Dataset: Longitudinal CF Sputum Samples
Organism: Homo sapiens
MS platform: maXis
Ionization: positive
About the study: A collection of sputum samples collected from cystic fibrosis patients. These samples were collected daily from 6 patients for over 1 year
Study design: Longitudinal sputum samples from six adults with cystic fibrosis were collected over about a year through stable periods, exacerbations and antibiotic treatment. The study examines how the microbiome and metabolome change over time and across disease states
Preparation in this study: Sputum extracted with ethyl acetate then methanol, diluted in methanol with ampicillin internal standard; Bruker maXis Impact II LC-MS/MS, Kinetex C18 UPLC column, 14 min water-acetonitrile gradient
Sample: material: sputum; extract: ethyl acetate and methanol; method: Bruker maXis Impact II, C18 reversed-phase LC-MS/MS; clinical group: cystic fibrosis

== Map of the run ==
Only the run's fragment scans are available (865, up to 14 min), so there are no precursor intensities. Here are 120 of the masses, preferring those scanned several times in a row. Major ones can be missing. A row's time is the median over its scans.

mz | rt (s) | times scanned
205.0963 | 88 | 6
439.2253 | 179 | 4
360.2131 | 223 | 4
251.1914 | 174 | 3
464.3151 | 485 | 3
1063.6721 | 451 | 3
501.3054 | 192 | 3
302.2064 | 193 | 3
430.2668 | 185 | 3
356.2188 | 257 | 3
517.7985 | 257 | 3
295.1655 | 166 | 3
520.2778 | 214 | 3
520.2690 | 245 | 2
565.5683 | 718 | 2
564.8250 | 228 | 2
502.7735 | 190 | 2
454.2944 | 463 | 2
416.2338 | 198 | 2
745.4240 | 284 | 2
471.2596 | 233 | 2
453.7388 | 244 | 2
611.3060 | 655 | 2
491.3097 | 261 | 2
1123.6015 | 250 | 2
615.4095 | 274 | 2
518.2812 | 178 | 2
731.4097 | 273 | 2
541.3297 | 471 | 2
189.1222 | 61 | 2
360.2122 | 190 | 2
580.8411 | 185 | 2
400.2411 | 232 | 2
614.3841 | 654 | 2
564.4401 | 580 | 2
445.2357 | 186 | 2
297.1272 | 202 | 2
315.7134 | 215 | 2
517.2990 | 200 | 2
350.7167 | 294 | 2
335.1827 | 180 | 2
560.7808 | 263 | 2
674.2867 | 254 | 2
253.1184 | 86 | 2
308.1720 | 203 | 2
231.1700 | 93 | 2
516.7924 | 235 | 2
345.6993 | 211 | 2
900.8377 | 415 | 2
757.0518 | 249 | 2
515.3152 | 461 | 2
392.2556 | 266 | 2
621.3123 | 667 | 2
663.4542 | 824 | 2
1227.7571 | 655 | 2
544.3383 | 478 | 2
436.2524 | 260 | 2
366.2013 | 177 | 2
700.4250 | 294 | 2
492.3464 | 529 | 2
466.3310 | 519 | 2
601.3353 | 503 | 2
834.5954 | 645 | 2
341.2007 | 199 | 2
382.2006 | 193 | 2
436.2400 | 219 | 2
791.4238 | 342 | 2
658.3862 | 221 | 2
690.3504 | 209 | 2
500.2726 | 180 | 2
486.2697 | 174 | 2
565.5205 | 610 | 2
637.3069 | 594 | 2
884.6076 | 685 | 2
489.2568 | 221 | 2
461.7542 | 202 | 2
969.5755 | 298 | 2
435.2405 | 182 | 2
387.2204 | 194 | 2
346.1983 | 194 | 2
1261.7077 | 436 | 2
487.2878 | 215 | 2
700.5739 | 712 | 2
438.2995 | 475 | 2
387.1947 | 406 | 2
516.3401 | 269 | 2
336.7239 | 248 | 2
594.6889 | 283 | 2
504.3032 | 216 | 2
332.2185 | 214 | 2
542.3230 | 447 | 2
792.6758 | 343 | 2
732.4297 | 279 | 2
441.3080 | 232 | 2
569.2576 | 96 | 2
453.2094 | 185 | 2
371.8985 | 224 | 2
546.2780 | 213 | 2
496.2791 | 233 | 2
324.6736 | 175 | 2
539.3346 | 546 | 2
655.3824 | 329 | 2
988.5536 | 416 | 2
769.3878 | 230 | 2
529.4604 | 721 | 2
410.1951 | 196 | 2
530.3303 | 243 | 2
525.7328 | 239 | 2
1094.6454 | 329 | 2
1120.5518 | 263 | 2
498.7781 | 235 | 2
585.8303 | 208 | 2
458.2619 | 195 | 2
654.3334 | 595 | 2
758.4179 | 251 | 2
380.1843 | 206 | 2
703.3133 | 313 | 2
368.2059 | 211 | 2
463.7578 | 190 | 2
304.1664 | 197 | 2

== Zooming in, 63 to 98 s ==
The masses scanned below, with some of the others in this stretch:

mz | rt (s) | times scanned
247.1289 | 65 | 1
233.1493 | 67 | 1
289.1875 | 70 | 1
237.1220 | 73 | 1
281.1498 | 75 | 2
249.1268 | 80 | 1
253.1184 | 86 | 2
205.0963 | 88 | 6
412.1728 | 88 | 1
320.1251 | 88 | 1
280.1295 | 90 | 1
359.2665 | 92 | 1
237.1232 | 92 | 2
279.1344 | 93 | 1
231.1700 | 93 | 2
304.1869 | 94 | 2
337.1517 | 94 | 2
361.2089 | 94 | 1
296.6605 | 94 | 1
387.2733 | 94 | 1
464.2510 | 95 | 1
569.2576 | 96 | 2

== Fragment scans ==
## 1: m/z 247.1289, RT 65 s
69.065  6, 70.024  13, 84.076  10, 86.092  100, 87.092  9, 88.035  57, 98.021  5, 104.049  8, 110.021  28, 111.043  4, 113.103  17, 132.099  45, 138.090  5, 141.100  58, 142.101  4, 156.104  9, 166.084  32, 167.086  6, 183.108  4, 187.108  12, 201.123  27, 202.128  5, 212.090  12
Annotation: Ion formula C10H19N2O5+; adduct and structure open. This scan alone may not settle the call.

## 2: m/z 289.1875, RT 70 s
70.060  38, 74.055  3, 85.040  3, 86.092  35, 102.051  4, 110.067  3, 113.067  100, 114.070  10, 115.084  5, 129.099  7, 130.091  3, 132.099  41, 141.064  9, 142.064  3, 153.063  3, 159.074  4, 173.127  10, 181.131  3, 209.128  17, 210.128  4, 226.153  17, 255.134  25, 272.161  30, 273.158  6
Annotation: Ion formula probably C12H25N4O4+.

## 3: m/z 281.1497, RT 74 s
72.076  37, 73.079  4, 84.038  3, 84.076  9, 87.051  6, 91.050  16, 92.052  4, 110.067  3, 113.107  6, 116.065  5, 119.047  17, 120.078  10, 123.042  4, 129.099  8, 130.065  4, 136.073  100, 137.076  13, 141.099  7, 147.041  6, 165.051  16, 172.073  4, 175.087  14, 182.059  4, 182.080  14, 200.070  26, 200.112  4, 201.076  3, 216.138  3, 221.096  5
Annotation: Likely Val-Tyr, CC(C)C(N)C(=O)NC(Cc1ccc(O)cc1)C(=O)O or a close isomer (C14H20N2O4, [M+H]+). Class: Carboxylic acids and derivatives.
Fragment ions:
- m/z 91.050 C2H7N2O2+
- m/z 113.107 C6H13N2+
- m/z 130.065 C9H8N+
- m/z 175.087 C10H11N2O+
- m/z 200.070 C12H10NO2+

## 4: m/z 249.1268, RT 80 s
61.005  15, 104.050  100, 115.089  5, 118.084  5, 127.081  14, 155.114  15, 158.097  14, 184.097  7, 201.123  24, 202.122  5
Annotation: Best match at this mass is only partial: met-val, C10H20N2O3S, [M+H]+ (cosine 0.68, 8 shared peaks).

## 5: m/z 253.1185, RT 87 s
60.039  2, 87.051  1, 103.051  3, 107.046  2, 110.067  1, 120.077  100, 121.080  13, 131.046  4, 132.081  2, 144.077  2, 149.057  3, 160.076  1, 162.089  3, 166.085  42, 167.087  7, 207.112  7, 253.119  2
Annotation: Tentatively Ser-phe, NC(CO)C(=O)NC(Cc1ccccc1)C(=O)O or a related isomer (C12H16N2O4, [M+H]+). Class: Carboxylic acids and derivatives.
Fragment ions:
- m/z 207.112 C11H15N2O2+ (loss of CH2O2)
- m/z 253.119 precursor

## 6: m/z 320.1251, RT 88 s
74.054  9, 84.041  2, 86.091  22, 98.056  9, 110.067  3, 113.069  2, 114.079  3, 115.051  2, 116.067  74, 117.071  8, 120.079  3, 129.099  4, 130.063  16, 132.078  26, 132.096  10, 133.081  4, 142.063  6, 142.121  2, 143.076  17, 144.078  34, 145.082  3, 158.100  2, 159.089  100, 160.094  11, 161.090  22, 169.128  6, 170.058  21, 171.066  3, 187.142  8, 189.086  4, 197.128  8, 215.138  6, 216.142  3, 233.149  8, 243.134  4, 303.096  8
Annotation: Tentatively Tryptophyl-Aspartate, NC(Cc1c[nH]c2ccccc12)C(=O)NC(CC(=O)O)C(=O)O or a related isomer (C15H17N3O5, [M+H]+). Class: Carboxylic acids and derivatives.
Fragment ions:
- m/z 170.058 C8H10O4+•
- m/z 189.086 C7H13N2O4+
- m/z 303.096 C15H15N2O5+ (loss of NH3)

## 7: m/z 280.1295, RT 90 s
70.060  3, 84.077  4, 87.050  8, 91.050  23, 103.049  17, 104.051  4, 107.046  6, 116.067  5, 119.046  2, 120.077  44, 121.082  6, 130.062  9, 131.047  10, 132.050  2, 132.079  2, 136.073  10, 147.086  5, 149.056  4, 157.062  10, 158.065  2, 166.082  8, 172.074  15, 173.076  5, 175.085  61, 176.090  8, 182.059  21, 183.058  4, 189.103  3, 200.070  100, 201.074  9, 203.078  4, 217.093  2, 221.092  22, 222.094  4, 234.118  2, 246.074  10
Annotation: Likely asparaginyl-phenylalanine, NC(=O)CC(N)C(=O)NC(Cc1ccccc1)C(=O)O or a close isomer (C13H17N3O4, [M+H]+). Class: Carboxylic acids and derivatives.
Ranked candidates for C13H17N3O4 [M+H]+:
- 0.46 asparaginyl-phenylalanine, NC(=O)CC(N)C(=O)NC(Cc1ccccc1)C(=O)O
- 0.54 not listed
Fragment ions:
- m/z 91.050 C2H7N2O2+
- m/z 103.049 C3H7N2O2+
- m/z 130.062 C4H8N3O2+
- m/z 131.047 C7H5N3+•
- m/z 149.056 C4H9N2O4+
- m/z 166.082 C4H12N3O4+
- m/z 182.059 C12H8NO+
- m/z 200.070 C12H10NO2+
- m/z 221.092 C11H13N2O3+ (loss of C2H5NO)

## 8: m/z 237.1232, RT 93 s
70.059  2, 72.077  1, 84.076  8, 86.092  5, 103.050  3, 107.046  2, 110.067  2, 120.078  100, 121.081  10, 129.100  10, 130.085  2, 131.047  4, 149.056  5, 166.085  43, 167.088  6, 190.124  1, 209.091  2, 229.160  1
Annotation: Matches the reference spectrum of Ala-phe. Formula C12H16N2O3, ion [M+H]+, structure CC(N)C(=O)NC(Cc1ccccc1)C(=O)O. (Organic acids and derivatives > Carboxylic acids and derivatives).
Fragment ions:
- m/z 103.050 C3H7N2O2+

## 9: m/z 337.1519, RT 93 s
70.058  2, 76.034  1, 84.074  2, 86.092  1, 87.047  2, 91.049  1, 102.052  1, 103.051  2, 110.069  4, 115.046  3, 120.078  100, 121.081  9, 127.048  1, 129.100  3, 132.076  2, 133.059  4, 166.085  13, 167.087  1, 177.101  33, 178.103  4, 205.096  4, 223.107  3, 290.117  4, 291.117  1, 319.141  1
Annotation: Likely formula C15H20N4O5 ([M+H]+, ion C15H21N4O5+). This scan alone may not settle the call.
Fragment ions:
- m/z 166.085 C7H10N4O+•

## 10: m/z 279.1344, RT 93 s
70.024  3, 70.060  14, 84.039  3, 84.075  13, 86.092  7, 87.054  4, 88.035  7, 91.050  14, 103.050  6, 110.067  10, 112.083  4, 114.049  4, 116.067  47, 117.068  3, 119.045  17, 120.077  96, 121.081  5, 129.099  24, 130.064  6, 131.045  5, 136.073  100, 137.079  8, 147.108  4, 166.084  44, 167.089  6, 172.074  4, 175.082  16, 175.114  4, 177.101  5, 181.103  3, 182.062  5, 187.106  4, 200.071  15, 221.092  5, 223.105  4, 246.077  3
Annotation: Likely formula C14H18N2O4 ([M+H]+, ion C14H19N2O4+). Class: Carboxylic acids and derivatives.
Fragment ions:
- m/z 91.050 C2H7N2O2+
- m/z 103.050 C3H7N2O2+
- m/z 119.045 C3H7N2O3+
- m/z 130.064 C9H8N+
- m/z 131.045 C4H7N2O3+
- m/z 200.071 C12H10NO2+
- m/z 221.092 C11H13N2O3+ (loss of C3H6O)

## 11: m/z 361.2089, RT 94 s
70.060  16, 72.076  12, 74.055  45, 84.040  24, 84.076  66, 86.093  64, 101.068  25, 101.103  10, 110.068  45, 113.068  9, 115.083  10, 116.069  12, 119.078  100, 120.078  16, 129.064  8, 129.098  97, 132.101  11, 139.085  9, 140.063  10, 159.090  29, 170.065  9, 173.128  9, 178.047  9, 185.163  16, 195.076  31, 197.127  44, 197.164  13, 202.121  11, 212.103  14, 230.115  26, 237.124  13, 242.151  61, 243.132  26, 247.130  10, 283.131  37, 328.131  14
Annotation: Ion formula probably C15H29N4O6+.

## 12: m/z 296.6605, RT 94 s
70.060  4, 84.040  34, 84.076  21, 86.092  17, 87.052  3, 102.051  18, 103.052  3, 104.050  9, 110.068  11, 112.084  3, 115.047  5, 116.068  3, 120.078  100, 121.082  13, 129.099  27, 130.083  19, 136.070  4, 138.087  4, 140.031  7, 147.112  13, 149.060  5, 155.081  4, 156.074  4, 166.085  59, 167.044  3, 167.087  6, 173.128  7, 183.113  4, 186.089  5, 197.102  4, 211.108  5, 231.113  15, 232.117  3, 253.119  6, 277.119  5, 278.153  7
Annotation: Unassigned.

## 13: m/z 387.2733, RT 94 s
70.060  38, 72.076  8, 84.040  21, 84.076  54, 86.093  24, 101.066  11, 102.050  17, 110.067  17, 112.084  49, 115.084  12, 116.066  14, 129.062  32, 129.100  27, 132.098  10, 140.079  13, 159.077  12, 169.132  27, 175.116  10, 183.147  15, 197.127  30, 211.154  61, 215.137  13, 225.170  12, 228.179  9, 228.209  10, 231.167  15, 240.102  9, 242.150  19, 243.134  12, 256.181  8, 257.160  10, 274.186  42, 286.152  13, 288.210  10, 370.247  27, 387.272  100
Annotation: Ion formula probably C17H35N6O4+.

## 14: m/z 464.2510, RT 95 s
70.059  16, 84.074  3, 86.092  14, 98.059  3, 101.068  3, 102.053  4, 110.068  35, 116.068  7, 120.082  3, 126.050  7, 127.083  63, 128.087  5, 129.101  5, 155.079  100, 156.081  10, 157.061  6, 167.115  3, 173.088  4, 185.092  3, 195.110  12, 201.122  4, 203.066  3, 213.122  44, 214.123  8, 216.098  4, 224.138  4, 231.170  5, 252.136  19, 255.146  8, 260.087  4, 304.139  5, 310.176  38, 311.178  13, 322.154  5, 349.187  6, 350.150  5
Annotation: Tentatively NCC(=O)N1CCCC1C(=O)N1CCCC1C(=O)N1CCCC1C(=O)N1CCCC1C(=O)O or a related isomer (C22H33N5O6, [M+H]+). Class: Polypeptides.
Fragment ions:
- m/z 155.079 C5H9N5O+•
- m/z 157.061 C6H9N2O3+
- m/z 213.122 C10H17N2O3+
- m/z 216.098 C8H14N3O4+
- m/z 231.170 C11H23N2O3+
- m/z 304.139 C14H18N5O3+
- m/z 310.176 C15H24N3O4+
- m/z 322.154 C19H20N3O2+
- m/z 349.187 C17H25N4O4+
- m/z 350.150 C20H20N3O3+

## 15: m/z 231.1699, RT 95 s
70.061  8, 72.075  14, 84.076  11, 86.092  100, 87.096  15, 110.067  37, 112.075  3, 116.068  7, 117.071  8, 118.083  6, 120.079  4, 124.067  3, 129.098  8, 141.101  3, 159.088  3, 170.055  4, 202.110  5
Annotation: Likely formula C11H22N2O3 ([M+H]+, ion C11H23N2O3+). Some main peaks are unassigned, so the spectrum may be mixed.

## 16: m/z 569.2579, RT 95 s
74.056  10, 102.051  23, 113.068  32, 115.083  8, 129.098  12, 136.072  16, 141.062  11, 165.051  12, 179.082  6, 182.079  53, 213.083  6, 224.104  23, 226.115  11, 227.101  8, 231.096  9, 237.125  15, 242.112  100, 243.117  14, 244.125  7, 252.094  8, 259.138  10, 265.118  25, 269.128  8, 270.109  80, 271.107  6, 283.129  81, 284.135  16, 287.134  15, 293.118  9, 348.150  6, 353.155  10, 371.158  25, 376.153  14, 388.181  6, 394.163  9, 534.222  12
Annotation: Likely formula C24H36N6O10 ([M+H]+, ion C24H37N6O10+).
Ranked candidates for C24H36N6O10 [M+H]+:
- 0.21 CC(O)C(NC(=O)C(CCC(=O)O)NC(=O)C(N)CCCNC(N)=O)C(=O)NC(Cc1ccc(O)cc1)C(=O)O (in silico)
- 0.79 not listed
Fragment ions:
- m/z 179.082 C9H11N2O2+
- m/z 213.083 C4H13N4O6+
- m/z 226.115 C5H16N5O5+
- m/z 231.096 C9H15N2O5+
- m/z 237.125 C15H15N3+•
- m/z 242.112 C10H16N3O4+
- m/z 244.125 C5H18N5O6+
- m/z 252.094 C6H14N5O6+
- m/z 259.138 C10H19N4O4+
- m/z 269.128 C16H17N2O2+
- m/z 271.107 C15H15N2O3+
- m/z 348.150 C12H22N5O7+
- m/z 371.158 C20H23N2O5+
- m/z 388.181 C15H26N5O7+

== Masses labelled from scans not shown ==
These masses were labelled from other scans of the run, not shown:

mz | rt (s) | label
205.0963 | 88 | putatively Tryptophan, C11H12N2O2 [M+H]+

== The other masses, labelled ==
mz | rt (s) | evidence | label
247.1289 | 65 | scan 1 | probably C10H19N2O5+
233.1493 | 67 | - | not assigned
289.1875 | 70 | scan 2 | tentatively C12H25N4O4+
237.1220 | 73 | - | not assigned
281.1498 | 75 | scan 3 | likely Val-Tyr or an isomer, C14H20N2O4 [M+H]+
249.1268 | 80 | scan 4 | not assigned
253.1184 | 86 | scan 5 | tentatively Ser-phe or an isomer, C12H16N2O4 [M+H]+
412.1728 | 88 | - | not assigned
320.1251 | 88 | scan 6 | tentatively Tryptophyl-Aspartate or an isomer, C15H17N3O5 [M+H]+
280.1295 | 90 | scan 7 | likely asparaginyl-phenylalanine or an isomer, C13H17N3O4 [M+H]+
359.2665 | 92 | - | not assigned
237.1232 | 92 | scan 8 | putatively Ala-phe, C12H16N2O3 [M+H]+
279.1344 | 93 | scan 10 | probably C14H18N2O4 [M+H]+
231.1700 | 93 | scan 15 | probably C11H22N2O3 [M+H]+ (the spectrum may be mixed)
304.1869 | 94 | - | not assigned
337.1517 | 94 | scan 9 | probably C15H20N4O5 [M+H]+
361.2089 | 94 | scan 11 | tentatively C15H29N4O6+
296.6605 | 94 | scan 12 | not assigned
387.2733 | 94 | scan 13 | tentatively C17H35N6O4+
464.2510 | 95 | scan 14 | tentatively NCC(=O)N1CCCC1C(=O)N1CCCC1C(=O)N1CCCC1C(=O)N1CCCC1C(=O)O or an isomer, C22H33N5O6 [M+H]+
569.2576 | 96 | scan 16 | probably C24H36N6O10 [M+H]+